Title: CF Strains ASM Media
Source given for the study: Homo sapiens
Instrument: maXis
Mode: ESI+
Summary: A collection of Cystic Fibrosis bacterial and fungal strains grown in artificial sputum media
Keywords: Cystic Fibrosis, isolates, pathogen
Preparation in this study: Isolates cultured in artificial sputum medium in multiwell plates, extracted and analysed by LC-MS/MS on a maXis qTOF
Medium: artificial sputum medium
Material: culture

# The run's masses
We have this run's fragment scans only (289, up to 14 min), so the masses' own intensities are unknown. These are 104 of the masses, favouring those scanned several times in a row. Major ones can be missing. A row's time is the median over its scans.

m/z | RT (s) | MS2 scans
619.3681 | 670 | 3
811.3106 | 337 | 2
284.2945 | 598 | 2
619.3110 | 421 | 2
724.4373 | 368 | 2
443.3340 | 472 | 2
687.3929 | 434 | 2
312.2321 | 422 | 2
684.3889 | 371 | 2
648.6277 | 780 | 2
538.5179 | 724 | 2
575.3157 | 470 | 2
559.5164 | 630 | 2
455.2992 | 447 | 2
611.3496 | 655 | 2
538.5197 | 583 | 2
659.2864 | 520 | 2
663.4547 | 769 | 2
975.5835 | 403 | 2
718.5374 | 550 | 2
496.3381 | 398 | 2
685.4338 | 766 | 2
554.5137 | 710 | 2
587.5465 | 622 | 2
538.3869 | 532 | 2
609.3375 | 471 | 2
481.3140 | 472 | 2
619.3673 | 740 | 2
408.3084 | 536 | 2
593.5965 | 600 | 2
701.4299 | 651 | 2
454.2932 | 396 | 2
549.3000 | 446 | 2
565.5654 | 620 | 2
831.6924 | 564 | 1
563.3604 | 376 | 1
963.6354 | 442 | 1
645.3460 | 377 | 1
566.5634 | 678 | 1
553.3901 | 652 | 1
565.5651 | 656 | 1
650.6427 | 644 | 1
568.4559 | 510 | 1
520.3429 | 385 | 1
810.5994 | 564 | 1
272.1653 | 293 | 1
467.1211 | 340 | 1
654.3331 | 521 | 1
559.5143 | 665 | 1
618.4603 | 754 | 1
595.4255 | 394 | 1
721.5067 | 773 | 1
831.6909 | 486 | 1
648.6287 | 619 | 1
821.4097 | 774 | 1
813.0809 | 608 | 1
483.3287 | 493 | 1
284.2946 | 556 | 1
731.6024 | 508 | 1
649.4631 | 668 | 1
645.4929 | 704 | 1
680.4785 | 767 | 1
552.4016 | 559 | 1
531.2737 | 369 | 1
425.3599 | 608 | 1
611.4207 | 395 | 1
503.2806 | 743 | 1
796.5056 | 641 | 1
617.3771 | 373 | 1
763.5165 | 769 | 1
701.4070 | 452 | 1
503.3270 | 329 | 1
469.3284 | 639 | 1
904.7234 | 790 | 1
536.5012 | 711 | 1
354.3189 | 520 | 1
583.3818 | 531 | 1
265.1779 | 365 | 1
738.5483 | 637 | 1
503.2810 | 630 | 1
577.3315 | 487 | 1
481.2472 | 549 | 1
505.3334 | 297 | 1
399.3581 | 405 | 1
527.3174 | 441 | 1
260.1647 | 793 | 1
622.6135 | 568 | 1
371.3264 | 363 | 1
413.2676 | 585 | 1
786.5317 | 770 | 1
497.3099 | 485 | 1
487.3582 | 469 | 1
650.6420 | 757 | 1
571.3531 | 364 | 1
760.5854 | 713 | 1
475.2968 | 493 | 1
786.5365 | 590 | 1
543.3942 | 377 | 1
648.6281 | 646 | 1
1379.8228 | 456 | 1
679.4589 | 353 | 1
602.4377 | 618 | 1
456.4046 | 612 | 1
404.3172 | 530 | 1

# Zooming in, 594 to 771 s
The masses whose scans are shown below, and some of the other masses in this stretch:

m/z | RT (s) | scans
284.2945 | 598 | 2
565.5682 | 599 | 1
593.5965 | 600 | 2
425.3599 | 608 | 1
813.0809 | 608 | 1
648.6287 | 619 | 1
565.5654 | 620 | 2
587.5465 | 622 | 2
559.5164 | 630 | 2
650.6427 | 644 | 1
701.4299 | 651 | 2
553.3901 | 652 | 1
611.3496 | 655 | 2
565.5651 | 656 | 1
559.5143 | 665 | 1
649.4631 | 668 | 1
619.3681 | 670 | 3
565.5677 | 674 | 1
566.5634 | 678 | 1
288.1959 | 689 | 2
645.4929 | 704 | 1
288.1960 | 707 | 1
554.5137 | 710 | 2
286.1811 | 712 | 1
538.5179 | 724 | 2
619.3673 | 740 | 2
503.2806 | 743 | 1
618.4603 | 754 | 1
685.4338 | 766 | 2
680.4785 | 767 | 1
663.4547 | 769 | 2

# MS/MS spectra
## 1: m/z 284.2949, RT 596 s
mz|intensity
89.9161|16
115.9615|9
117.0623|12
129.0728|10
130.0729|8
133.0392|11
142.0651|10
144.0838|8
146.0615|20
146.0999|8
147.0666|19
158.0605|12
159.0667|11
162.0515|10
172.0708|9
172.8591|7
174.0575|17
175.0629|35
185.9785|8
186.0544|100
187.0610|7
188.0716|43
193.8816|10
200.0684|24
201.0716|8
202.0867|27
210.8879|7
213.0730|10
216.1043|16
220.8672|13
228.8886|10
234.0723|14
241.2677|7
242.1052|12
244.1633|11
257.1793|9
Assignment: Tentative composition C18H38NO+. Some main peaks are unassigned, so the spectrum may be mixed.

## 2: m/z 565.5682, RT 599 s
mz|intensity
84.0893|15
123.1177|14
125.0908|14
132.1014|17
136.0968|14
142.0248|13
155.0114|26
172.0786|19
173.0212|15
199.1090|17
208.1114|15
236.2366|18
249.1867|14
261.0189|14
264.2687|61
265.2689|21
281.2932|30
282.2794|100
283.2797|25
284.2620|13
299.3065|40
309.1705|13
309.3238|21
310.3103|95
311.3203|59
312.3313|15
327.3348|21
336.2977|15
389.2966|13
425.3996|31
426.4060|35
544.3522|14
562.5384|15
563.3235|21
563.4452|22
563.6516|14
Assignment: Assigned ions: 310.3103 C20H40NO+, 282.2794 C18H36NO+. Tentative composition C36H73N2O2+.

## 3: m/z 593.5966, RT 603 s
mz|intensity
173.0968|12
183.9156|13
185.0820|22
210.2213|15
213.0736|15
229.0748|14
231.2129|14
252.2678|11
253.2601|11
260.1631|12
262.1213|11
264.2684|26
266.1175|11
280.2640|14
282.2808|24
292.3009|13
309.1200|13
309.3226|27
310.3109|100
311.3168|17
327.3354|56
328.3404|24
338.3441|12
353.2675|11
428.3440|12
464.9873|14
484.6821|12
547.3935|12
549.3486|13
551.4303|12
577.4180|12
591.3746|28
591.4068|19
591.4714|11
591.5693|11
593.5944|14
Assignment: Assigned ions: 327.3354 C20H43N2O+, 310.3109 C20H40NO+, 264.2684 C18H34N+. Tentative composition C38H77N2O2+.

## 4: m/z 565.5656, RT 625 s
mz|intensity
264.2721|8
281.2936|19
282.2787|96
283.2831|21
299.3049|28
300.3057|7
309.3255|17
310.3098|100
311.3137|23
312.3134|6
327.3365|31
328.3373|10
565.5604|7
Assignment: Fragment formulas: 310.3098 C20H40NO+, 282.2787 C18H36NO+. Likely N-[2-(hexadecanoylamino)ethyl]octadecanamide, CCCCCCCCCCCCCCCCCC(=O)NCCNC(=O)CCCCCCCCCCCCCCC or a close isomer (C36H72N2O2, [M+H]+). Estimated probability 0.72.

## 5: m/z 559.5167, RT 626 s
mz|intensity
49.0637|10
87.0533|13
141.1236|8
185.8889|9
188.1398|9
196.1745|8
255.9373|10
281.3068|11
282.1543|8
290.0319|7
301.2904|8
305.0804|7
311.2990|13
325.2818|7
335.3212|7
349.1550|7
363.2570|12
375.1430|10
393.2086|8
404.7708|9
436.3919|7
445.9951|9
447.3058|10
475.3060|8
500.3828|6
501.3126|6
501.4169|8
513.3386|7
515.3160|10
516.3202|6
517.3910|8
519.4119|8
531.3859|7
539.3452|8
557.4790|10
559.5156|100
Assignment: Tentative composition C34H68N2NaO2+. This ion alone may not settle the call.

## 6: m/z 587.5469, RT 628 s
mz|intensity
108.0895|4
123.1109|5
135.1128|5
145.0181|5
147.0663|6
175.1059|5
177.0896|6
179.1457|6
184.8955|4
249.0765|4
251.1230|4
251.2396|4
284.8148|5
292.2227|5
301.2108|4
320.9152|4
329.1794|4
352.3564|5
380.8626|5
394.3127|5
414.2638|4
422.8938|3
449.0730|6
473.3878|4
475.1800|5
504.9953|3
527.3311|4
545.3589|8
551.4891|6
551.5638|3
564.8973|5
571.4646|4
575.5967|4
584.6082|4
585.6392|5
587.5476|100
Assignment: Comes out with scan 4, and the two masses fit one molecule, C36H72N2O2, as [M+H]+ there and [M+Na]+ here. That would make the ion C36H72N2NaO2+.

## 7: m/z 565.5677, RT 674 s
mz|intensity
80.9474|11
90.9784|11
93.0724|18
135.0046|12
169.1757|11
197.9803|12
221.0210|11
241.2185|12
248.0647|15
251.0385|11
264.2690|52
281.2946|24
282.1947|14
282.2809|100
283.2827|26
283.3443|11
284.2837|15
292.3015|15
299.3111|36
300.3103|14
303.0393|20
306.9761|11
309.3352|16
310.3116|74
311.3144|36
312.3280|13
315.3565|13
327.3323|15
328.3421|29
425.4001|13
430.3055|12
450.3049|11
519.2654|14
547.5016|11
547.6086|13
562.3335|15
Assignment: Tentative composition C36H73N2O2+. Some main peaks are unassigned, so the spectrum may be mixed.

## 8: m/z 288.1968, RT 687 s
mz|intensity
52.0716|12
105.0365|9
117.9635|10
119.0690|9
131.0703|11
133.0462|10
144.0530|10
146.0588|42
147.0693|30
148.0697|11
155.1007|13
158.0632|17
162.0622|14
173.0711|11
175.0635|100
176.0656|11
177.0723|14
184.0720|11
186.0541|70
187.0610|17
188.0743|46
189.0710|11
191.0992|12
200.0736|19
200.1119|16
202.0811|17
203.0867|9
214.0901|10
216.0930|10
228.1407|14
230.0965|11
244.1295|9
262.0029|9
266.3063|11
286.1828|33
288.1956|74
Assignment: Ion formula C18H26NO2+; adduct and structure open. Some main peaks are unassigned, so the spectrum may be mixed.

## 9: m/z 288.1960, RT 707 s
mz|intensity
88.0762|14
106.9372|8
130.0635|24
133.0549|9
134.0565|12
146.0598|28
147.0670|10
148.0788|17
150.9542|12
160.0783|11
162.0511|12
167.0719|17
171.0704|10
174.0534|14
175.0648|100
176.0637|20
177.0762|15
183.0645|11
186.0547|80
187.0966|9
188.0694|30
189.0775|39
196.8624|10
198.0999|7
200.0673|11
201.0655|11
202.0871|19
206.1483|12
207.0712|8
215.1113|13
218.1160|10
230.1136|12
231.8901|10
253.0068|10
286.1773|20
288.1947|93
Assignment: Fragments: 202.0871 C12H12NO2+, 188.0694 C11H10NO2+, 146.0598 C9H8NO+, 88.0762 C4H10NO+. Ion formula C18H26NO2+; adduct and structure open. Some main peaks are unassigned, so the spectrum may be mixed.

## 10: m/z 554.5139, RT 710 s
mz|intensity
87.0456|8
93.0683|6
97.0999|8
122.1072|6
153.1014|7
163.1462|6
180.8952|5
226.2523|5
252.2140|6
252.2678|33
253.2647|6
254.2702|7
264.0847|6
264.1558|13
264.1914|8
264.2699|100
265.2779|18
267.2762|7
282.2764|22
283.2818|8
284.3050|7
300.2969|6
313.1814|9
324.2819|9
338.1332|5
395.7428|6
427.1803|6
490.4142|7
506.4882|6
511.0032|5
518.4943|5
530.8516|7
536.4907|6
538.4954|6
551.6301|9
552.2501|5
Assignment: Assigned product ions: 518.4943 C34H64NO2+, 264.2699 C18H34N+, 252.2678 C17H34N+, 97.0999 C7H13+. Likely the lipid Cer 34:1;O3 (C34H67NO4, [M+H]+). Estimated probability 0.75.

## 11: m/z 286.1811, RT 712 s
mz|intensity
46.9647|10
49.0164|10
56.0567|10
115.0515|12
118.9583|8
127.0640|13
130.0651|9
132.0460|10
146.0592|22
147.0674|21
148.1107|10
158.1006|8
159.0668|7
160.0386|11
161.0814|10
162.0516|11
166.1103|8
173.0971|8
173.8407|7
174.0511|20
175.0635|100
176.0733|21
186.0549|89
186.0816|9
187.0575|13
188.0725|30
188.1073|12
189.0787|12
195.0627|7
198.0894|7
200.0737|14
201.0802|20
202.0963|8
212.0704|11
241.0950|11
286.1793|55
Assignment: Assigned product ions: 188.1073 C12H14NO+, 186.0549 C11H8NO2+, 160.0386 C9H6NO2+, 146.0592 C9H8NO+. C18H24NO2+; most likely C18H23NO2 as [M+H]+. No structure assigned. Estimated probability 0.89. Class: Quinolines and derivatives.

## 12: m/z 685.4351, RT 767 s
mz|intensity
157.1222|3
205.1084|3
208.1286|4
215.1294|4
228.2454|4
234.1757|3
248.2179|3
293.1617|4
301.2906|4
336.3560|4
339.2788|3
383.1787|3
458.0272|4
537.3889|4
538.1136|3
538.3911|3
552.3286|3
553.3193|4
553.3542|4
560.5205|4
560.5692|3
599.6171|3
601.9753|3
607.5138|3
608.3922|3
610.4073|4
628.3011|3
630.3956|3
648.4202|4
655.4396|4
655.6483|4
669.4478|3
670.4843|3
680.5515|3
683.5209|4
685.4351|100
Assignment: Ion formula C42H63NaO4P+; adduct and structure open. This ion alone may not settle the call.

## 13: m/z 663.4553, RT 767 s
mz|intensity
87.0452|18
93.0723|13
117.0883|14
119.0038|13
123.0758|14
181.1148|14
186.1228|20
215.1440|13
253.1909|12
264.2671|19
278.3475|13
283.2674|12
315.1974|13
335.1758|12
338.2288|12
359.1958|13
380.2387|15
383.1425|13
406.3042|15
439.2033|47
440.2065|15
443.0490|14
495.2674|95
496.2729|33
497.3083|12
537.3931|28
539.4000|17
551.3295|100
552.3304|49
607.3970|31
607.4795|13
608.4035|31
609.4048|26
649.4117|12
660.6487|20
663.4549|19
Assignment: Peaks explained: 551.3295 C34H48O4P+, 495.2674 C30H40O4P+. [M+H]+ of C42H63O4P; best candidate, uncertain: Tris(2,4-di-tert-butylphenyl)phosphate, CC(C)(C)c1ccc(OP(=O)(Oc2ccc(C(C)(C)C)cc2C(C)(C)C)Oc2ccc(C(C)(C)C)cc2C(C)(C)C)c(C(C)(C)C)c1.

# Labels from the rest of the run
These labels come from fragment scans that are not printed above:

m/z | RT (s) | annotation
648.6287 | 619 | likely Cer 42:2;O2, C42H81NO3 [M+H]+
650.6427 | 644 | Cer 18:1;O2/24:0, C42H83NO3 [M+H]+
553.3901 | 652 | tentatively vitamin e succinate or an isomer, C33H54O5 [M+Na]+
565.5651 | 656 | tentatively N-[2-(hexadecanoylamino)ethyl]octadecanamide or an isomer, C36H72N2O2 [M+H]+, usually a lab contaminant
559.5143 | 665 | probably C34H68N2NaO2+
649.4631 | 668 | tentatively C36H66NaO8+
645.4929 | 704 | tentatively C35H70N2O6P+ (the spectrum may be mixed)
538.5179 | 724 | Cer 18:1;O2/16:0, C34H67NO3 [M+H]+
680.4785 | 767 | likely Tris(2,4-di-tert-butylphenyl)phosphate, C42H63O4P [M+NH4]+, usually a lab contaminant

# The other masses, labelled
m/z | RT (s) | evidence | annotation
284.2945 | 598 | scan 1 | tentatively C18H38NO+ (the spectrum may be mixed)
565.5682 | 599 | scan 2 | tentatively C36H73N2O2+
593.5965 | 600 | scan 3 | tentatively C38H77N2O2+
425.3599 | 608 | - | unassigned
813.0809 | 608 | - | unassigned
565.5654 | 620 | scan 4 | likely N-[2-(hexadecanoylamino)ethyl]octadecanamide or an isomer, C36H72N2O2 [M+H]+, usually a lab contaminant
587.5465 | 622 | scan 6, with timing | probably [M+Na]+ of the molecule that gives 565.5654 (likely N-[2-(hexadecanoylamino)ethyl]octadecanamide or an isomer), usually a lab contaminant
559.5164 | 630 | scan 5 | tentatively C34H68N2NaO2+
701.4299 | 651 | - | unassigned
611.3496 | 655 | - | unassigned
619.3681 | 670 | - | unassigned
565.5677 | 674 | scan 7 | tentatively C36H73N2O2+ (the spectrum may be mixed)
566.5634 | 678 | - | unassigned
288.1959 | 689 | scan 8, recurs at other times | probably C18H26NO2+ (the spectrum may be mixed) (perhaps background, or a peak's tail)
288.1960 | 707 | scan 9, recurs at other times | probably C18H26NO2+ (the spectrum may be mixed) (perhaps background, or a peak's tail)
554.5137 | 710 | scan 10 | likely Cer 34:1;O3, C34H67NO4 [M+H]+
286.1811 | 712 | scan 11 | probably C18H23NO2 [M+H]+
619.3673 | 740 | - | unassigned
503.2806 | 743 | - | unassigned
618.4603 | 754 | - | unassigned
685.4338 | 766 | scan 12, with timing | probably [M+Na]+ of the molecule that gives 680.4785 (likely Tris(2,4-di-tert-butylphenyl)phosphate), usually a lab contaminant
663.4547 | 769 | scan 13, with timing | probably [M+H]+ of the molecule that gives 680.4785 (likely Tris(2,4-di-tert-butylphenyl)phosphate), usually a lab contaminant

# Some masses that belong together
- At 620 s, 2 masses probably come from one molecule, likely N-[2-(hexadecanoylamino)ethyl]octadecanamide or an isomer (C36H72N2O2), usually a lab contaminant: 565.5654 [M+H]+ and 587.5465 [M+Na]+.
- At 767 s, 3 masses probably come from one molecule, likely Tris(2,4-di-tert-butylphenyl)phosphate (C42H63O4P), usually a lab contaminant: 680.4785 [M+NH4]+, 663.4547 [M+H]+ and 685.4338 [M+Na]+.